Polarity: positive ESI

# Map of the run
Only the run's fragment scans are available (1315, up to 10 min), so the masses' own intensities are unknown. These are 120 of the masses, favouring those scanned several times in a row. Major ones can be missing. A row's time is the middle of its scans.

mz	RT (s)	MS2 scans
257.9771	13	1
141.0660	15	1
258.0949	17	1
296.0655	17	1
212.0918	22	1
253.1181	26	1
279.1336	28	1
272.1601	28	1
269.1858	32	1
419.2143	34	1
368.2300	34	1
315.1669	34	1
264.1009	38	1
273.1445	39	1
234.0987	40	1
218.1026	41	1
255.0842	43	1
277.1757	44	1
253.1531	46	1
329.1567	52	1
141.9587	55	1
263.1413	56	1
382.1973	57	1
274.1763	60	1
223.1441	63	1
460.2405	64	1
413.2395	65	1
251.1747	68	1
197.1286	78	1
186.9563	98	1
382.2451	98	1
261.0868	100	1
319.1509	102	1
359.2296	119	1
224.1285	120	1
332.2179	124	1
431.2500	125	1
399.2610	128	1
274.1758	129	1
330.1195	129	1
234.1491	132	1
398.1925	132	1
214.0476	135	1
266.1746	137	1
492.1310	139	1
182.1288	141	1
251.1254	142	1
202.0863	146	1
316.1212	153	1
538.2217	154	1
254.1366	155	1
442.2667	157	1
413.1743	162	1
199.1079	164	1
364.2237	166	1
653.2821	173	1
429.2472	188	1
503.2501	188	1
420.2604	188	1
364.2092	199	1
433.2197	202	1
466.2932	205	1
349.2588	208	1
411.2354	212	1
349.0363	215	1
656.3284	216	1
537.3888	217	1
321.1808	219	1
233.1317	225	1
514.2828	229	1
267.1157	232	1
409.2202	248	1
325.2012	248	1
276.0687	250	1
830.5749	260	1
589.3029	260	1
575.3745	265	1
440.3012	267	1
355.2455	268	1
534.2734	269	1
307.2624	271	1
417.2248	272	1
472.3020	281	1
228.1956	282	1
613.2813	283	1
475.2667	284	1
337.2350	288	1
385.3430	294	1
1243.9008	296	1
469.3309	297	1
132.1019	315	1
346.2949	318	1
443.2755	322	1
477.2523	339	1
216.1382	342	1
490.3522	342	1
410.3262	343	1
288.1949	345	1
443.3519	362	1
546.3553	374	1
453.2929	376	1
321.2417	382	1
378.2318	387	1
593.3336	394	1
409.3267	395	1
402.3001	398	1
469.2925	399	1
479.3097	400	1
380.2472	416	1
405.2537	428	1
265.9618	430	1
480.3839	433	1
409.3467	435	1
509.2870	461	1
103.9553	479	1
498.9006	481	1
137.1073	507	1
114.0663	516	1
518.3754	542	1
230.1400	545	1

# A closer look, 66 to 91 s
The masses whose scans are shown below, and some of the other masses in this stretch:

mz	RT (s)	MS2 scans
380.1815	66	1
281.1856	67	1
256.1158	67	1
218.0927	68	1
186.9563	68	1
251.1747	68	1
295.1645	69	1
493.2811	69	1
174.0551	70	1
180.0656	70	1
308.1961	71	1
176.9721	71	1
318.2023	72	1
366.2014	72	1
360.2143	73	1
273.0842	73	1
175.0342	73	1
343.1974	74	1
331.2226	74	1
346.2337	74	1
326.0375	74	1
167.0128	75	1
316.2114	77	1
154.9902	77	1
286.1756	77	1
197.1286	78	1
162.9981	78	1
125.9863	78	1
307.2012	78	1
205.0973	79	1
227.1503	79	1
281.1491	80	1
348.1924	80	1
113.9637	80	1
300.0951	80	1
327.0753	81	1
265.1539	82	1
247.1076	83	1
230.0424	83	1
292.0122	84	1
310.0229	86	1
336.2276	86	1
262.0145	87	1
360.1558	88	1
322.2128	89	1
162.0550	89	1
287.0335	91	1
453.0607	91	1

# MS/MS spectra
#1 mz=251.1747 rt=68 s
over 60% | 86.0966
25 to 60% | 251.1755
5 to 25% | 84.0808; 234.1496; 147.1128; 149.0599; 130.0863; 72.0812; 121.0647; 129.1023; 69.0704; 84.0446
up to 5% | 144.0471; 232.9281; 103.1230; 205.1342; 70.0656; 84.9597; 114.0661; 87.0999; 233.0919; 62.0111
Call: Best ion formula, uncertain: C14H23N2O2+.
Peaks:
251.1755 C14H23N2O2+ (precursor)
234.1496 C14H20NO2+
205.1342 C12H17N2O+
149.0599 C9H9O2+
147.1128 C6H15N2O2+
130.0863 C6H12NO2+
129.1023 C6H13N2O+
121.0647 C8H9O+
103.1230 C5H15N2+
86.0966 C5H12N+
84.0808 C5H10N+
84.0446 C4H6NO+
72.0812 C4H10N+
69.0704 C5H9+

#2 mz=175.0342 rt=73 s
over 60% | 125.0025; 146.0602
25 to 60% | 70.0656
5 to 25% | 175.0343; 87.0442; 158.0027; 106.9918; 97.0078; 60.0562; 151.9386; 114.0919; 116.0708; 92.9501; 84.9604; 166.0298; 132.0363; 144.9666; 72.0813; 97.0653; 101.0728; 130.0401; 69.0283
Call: Reads as inorganic or metal-containing ion. A better scan would help confirm this.

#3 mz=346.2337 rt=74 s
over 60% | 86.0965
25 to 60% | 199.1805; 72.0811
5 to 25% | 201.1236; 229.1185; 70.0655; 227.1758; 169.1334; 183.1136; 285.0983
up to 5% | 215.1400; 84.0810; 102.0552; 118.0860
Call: [M+H]+ of C16H31N3O5; a weak lead is Leu-Thr-Ile, CCC(C)C(NC(=O)C(NC(=O)C(N)CC(C)C)C(C)O)C(=O)O or something close to it. Likely class: Polypeptides.
Peaks:
229.1185 C10H17N2O4+
227.1758 C12H23N2O2+
215.1400 C10H19N2O3+
201.1236 C9H17N2O3+
199.1805 C11H23N2O+
183.1136 C9H15N2O2+
169.1334 C9H17N2O+
86.0965 C5H12N+
72.0811 C4H10N+
70.0655 C4H8N+

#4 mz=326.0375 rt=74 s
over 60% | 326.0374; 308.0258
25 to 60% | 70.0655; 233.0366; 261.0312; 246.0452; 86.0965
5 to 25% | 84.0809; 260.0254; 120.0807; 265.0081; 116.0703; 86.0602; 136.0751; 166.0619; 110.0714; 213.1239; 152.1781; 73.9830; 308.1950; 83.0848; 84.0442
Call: Likely Urothion, CSc1c(C(O)CO)sc2nc3nc(N)[nH]c(=O)c3nc12 (C11H11N5O3S2, [M+H]+).
Chance of each structure for C11H11N5O3S2 [M+H]+:
Urothion, CSc1c(C(O)CO)sc2nc3nc(N)[nH]c(=O)c3nc12 73%
not listed 27%
Peaks:
326.0374 C11H12N5O3S2+ (precursor)
308.0258 C11H10N5O2S2+
265.0081 C9H7N5OS2+•
261.0312 C10H7N5O2S+•
260.0254 C10H6N5O2S+
246.0452 C10H8N5OS+
233.0366 C9H7N5OS+•
166.0619 C7H8N3O2+
136.0751 C8H10NO+
120.0807 C8H10N+
110.0714 C5H8N3+
86.0602 C4H8NO+
84.0442 C4H6NO+
70.0655 C4H8N+

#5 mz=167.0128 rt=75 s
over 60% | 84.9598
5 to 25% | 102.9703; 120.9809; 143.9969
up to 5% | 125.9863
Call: Reads as inorganic or metal-containing ion.

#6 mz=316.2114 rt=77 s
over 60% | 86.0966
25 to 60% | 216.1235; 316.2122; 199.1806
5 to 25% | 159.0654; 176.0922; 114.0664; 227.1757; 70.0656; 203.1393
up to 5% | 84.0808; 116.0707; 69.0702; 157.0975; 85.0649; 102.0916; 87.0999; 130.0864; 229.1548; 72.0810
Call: Tentatively COC(=O)CCC(=O)OCCN1C(C)(C)CC(O)CC1(C)C (C16H29NO5, [M+H]+).
Chance of each structure for C16H29NO5 [M+H]+:
COC(=O)CCC(=O)OCCN1C(C)(C)CC(O)CC1(C)C 55%
C=C(CC(=O)OC)OOCCN1C(C)(C)CC(O)CC1(C)C 4%
not listed 41%
Peaks:
316.2122 C16H30NO5+ (precursor)
216.1235 C10H18NO4+
176.0922 C7H14NO4+
159.0654 C7H11O4+
86.0966 C5H12N+
84.0808 C5H10N+
70.0656 C4H8N+

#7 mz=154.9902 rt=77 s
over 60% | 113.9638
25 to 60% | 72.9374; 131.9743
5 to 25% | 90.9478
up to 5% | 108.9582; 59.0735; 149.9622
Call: Reads as inorganic or metal-containing ion.

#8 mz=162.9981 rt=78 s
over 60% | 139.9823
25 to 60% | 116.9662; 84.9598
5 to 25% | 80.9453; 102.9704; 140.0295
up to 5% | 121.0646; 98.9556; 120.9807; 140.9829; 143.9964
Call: Reads as inorganic or metal-containing ion. A better scan would help confirm this.

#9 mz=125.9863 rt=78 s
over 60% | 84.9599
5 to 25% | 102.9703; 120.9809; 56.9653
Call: Likely calcium adduct ion: CaC3H4NO2+.

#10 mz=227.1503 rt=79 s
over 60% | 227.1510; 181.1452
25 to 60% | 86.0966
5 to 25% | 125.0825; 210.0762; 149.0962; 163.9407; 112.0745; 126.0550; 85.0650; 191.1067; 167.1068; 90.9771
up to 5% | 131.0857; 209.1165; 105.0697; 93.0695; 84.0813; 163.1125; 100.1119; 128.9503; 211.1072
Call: Ion C10H19N4O2+, likely [M+H]+ of C10H18N4O2; structure open. Likely class: Carboxylic acids and derivatives.
Peaks:
227.1510 C10H19N4O2+ (precursor)
181.1452 C9H17N4+
126.0550 C6H8NO2+
125.0825 C5H9N4+
86.0966 C5H12N+
85.0650 C5H9O+

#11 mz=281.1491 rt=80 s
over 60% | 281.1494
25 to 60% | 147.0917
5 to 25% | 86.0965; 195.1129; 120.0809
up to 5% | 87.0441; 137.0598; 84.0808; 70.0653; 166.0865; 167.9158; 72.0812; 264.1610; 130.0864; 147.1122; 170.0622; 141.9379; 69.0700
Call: Best ion formula, uncertain: C14H21N2O4+.
Peaks:
281.1494 C14H21N2O4+ (precursor)
195.1129 C10H15N2O2+
166.0865 C9H12NO2+
147.1122 C6H15N2O2+
147.0917 C9H11N2+
137.0598 C8H9O2+
130.0864 C6H12NO2+
120.0809 C8H10N+
87.0441 C4H7O2+
86.0965 C5H12N+
84.0808 C5H10N+
72.0812 C4H10N+
70.0653 C4H8N+
69.0700 C5H9+

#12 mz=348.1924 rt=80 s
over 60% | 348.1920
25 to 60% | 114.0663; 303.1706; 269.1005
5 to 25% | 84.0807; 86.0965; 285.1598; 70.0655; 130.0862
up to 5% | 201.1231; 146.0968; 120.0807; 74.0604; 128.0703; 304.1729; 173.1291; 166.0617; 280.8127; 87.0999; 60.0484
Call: Losses from the precursor: CH3NO to 303.1706. Small ions: 146.0968 C10H12N+, 120.0807 C8H10N+, 86.0965 C5H12N+, 84.0807 C5H10N+, 74.0604 C3H8NO+, 70.0655 C4H8N+. Commonly read as 86.0965 (leucine or isoleucine immonium), 84.0807 (lysine or pipecolate immonium), 70.0655 (proline immonium), though other structures fit.

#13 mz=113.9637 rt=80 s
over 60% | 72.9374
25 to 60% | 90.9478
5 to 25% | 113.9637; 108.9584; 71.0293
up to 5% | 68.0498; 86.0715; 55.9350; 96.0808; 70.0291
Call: Likely iron adduct ion: FeC2H4NO+.

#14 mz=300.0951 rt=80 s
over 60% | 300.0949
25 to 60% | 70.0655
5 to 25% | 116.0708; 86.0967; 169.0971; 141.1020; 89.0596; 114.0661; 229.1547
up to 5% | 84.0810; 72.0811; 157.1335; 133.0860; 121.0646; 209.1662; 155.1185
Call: Small ions: 116.0708 C5H10NO2+, 89.0596 C4H9O2+, 86.0967 C5H12N+, 84.0810 C5H10N+, 72.0811 C4H10N+, 70.0655 C4H8N+. Commonly read as 89.0596 (polyethylene glycol unit), 86.0967 (leucine or isoleucine immonium), 70.0655 (proline immonium), though other structures fit.

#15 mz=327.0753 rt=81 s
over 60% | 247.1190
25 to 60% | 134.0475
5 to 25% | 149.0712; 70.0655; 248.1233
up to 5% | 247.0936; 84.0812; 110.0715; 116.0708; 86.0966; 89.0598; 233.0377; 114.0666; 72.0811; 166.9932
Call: Best ion formula, uncertain: C12H15N4O5S+.
Peaks:
247.1190 C12H15N4O2+
149.0712 C8H9N2O+
134.0475 C7H6N2O+•
70.0655 C4H8N+

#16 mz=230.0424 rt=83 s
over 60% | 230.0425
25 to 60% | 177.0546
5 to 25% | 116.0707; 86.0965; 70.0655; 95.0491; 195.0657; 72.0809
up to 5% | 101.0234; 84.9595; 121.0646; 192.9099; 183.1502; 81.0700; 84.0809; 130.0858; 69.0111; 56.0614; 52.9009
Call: Composition C10H9NNaO4+; not identified further. This ion alone may not settle the call.

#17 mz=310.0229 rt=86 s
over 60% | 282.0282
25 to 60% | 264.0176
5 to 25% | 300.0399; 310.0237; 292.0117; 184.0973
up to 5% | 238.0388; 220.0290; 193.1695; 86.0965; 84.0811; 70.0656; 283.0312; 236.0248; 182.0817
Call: Ranked ion formulas (unconfirmed): C9H12NO9S+, score 0.48. Losses from the precursor: CO to 282.0282, CH2O2 to 264.0176.

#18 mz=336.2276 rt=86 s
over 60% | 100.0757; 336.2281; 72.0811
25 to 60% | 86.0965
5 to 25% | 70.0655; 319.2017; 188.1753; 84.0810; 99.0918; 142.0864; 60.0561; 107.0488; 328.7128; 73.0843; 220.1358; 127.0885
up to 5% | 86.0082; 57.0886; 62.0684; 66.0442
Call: Ion C18H30N3O3+, likely [M+H]+ of C18H29N3O3; structure open.
Peaks:
336.2281 C18H30N3O3+ (precursor)
319.2017 C18H27N2O3+
188.1753 C9H22N3O+
142.0864 C7H12NO2+
107.0488 C7H7O+
100.0757 C5H10NO+
99.0918 C5H11N2+
86.0965 C5H12N+
84.0810 C5H10N+
72.0811 C4H10N+
70.0655 C4H8N+

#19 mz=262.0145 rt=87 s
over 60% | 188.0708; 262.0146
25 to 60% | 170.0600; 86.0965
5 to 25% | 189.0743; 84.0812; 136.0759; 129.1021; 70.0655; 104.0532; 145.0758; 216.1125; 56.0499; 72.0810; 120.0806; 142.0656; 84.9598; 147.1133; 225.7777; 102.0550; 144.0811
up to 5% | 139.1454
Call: Small ions: 56.0499 C3H6N+.

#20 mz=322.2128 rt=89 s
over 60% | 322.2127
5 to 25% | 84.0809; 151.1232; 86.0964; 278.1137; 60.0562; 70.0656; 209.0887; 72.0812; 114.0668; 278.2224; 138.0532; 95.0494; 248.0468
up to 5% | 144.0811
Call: Composition C17H28N3O3+; not identified further. A better scan would help confirm this.
Peaks:
322.2127 C17H28N3O3+ (precursor)
278.2224 C16H28N3O+
151.1232 C9H15N2+
144.0811 C10H10N+
114.0668 C4H8N3O+
95.0494 C6H7O+
86.0964 C5H12N+
84.0809 C5H10N+
72.0812 C4H10N+
70.0656 C4H8N+

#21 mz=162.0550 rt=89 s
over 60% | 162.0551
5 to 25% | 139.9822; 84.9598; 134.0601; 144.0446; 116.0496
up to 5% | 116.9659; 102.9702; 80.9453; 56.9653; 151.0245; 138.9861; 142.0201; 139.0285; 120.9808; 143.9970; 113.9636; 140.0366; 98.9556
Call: Ion C9H8NO2+, likely [M+H]+ of C9H7NO2; structure open.

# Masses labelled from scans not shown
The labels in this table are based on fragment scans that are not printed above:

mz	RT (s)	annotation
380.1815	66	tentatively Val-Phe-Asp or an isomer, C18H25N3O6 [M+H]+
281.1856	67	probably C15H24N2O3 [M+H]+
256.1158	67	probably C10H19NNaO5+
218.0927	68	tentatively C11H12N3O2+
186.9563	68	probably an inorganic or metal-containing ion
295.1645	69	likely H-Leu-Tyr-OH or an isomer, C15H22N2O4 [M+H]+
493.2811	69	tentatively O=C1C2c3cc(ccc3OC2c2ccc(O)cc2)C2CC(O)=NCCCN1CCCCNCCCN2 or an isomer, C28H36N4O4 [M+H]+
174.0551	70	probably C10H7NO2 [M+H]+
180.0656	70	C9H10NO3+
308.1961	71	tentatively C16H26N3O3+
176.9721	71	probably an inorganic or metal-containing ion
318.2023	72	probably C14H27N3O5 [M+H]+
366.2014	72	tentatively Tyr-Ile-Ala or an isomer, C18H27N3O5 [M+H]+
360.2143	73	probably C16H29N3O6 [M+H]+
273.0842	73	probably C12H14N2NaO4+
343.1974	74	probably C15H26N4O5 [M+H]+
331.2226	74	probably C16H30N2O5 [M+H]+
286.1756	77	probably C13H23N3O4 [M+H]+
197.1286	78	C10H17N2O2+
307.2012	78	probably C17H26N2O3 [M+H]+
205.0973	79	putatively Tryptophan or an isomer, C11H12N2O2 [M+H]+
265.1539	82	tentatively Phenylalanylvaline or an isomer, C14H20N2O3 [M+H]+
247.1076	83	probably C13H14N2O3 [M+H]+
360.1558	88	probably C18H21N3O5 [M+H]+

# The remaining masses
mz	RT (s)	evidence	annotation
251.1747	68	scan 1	tentatively C14H23N2O2+
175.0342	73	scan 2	probably an inorganic or metal-containing ion
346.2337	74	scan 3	tentatively Leu-Thr-Ile or an isomer, C16H31N3O5 [M+H]+
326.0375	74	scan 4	likely Urothion, C11H11N5O3S2 [M+H]+
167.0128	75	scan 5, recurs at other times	probably an inorganic or metal-containing ion (perhaps background, or a peak's tail)
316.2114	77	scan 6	tentatively COC(=O)CCC(=O)OCCN1C(C)(C)CC(O)CC1(C)C, C16H29NO5 [M+H]+, usually a lab contaminant
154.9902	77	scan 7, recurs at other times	probably an inorganic or metal-containing ion (perhaps background, or a peak's tail)
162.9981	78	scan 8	probably an inorganic or metal-containing ion
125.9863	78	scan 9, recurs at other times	probably a calcium adduct ion (perhaps background, or a peak's tail)
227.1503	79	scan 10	probably C10H18N4O2 [M+H]+
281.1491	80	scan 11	tentatively C14H21N2O4+
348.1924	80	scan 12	unknown
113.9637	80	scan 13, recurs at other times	probably an iron adduct ion (perhaps background, or a peak's tail)
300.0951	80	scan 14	unknown
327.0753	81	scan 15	tentatively C12H15N4O5S+
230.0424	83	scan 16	probably C10H9NNaO4+
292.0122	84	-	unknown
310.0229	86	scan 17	unknown
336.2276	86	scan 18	probably C18H29N3O3 [M+H]+
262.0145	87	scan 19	unknown
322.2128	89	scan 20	probably C17H28N3O3+
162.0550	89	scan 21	probably C9H7NO2 [M+H]+
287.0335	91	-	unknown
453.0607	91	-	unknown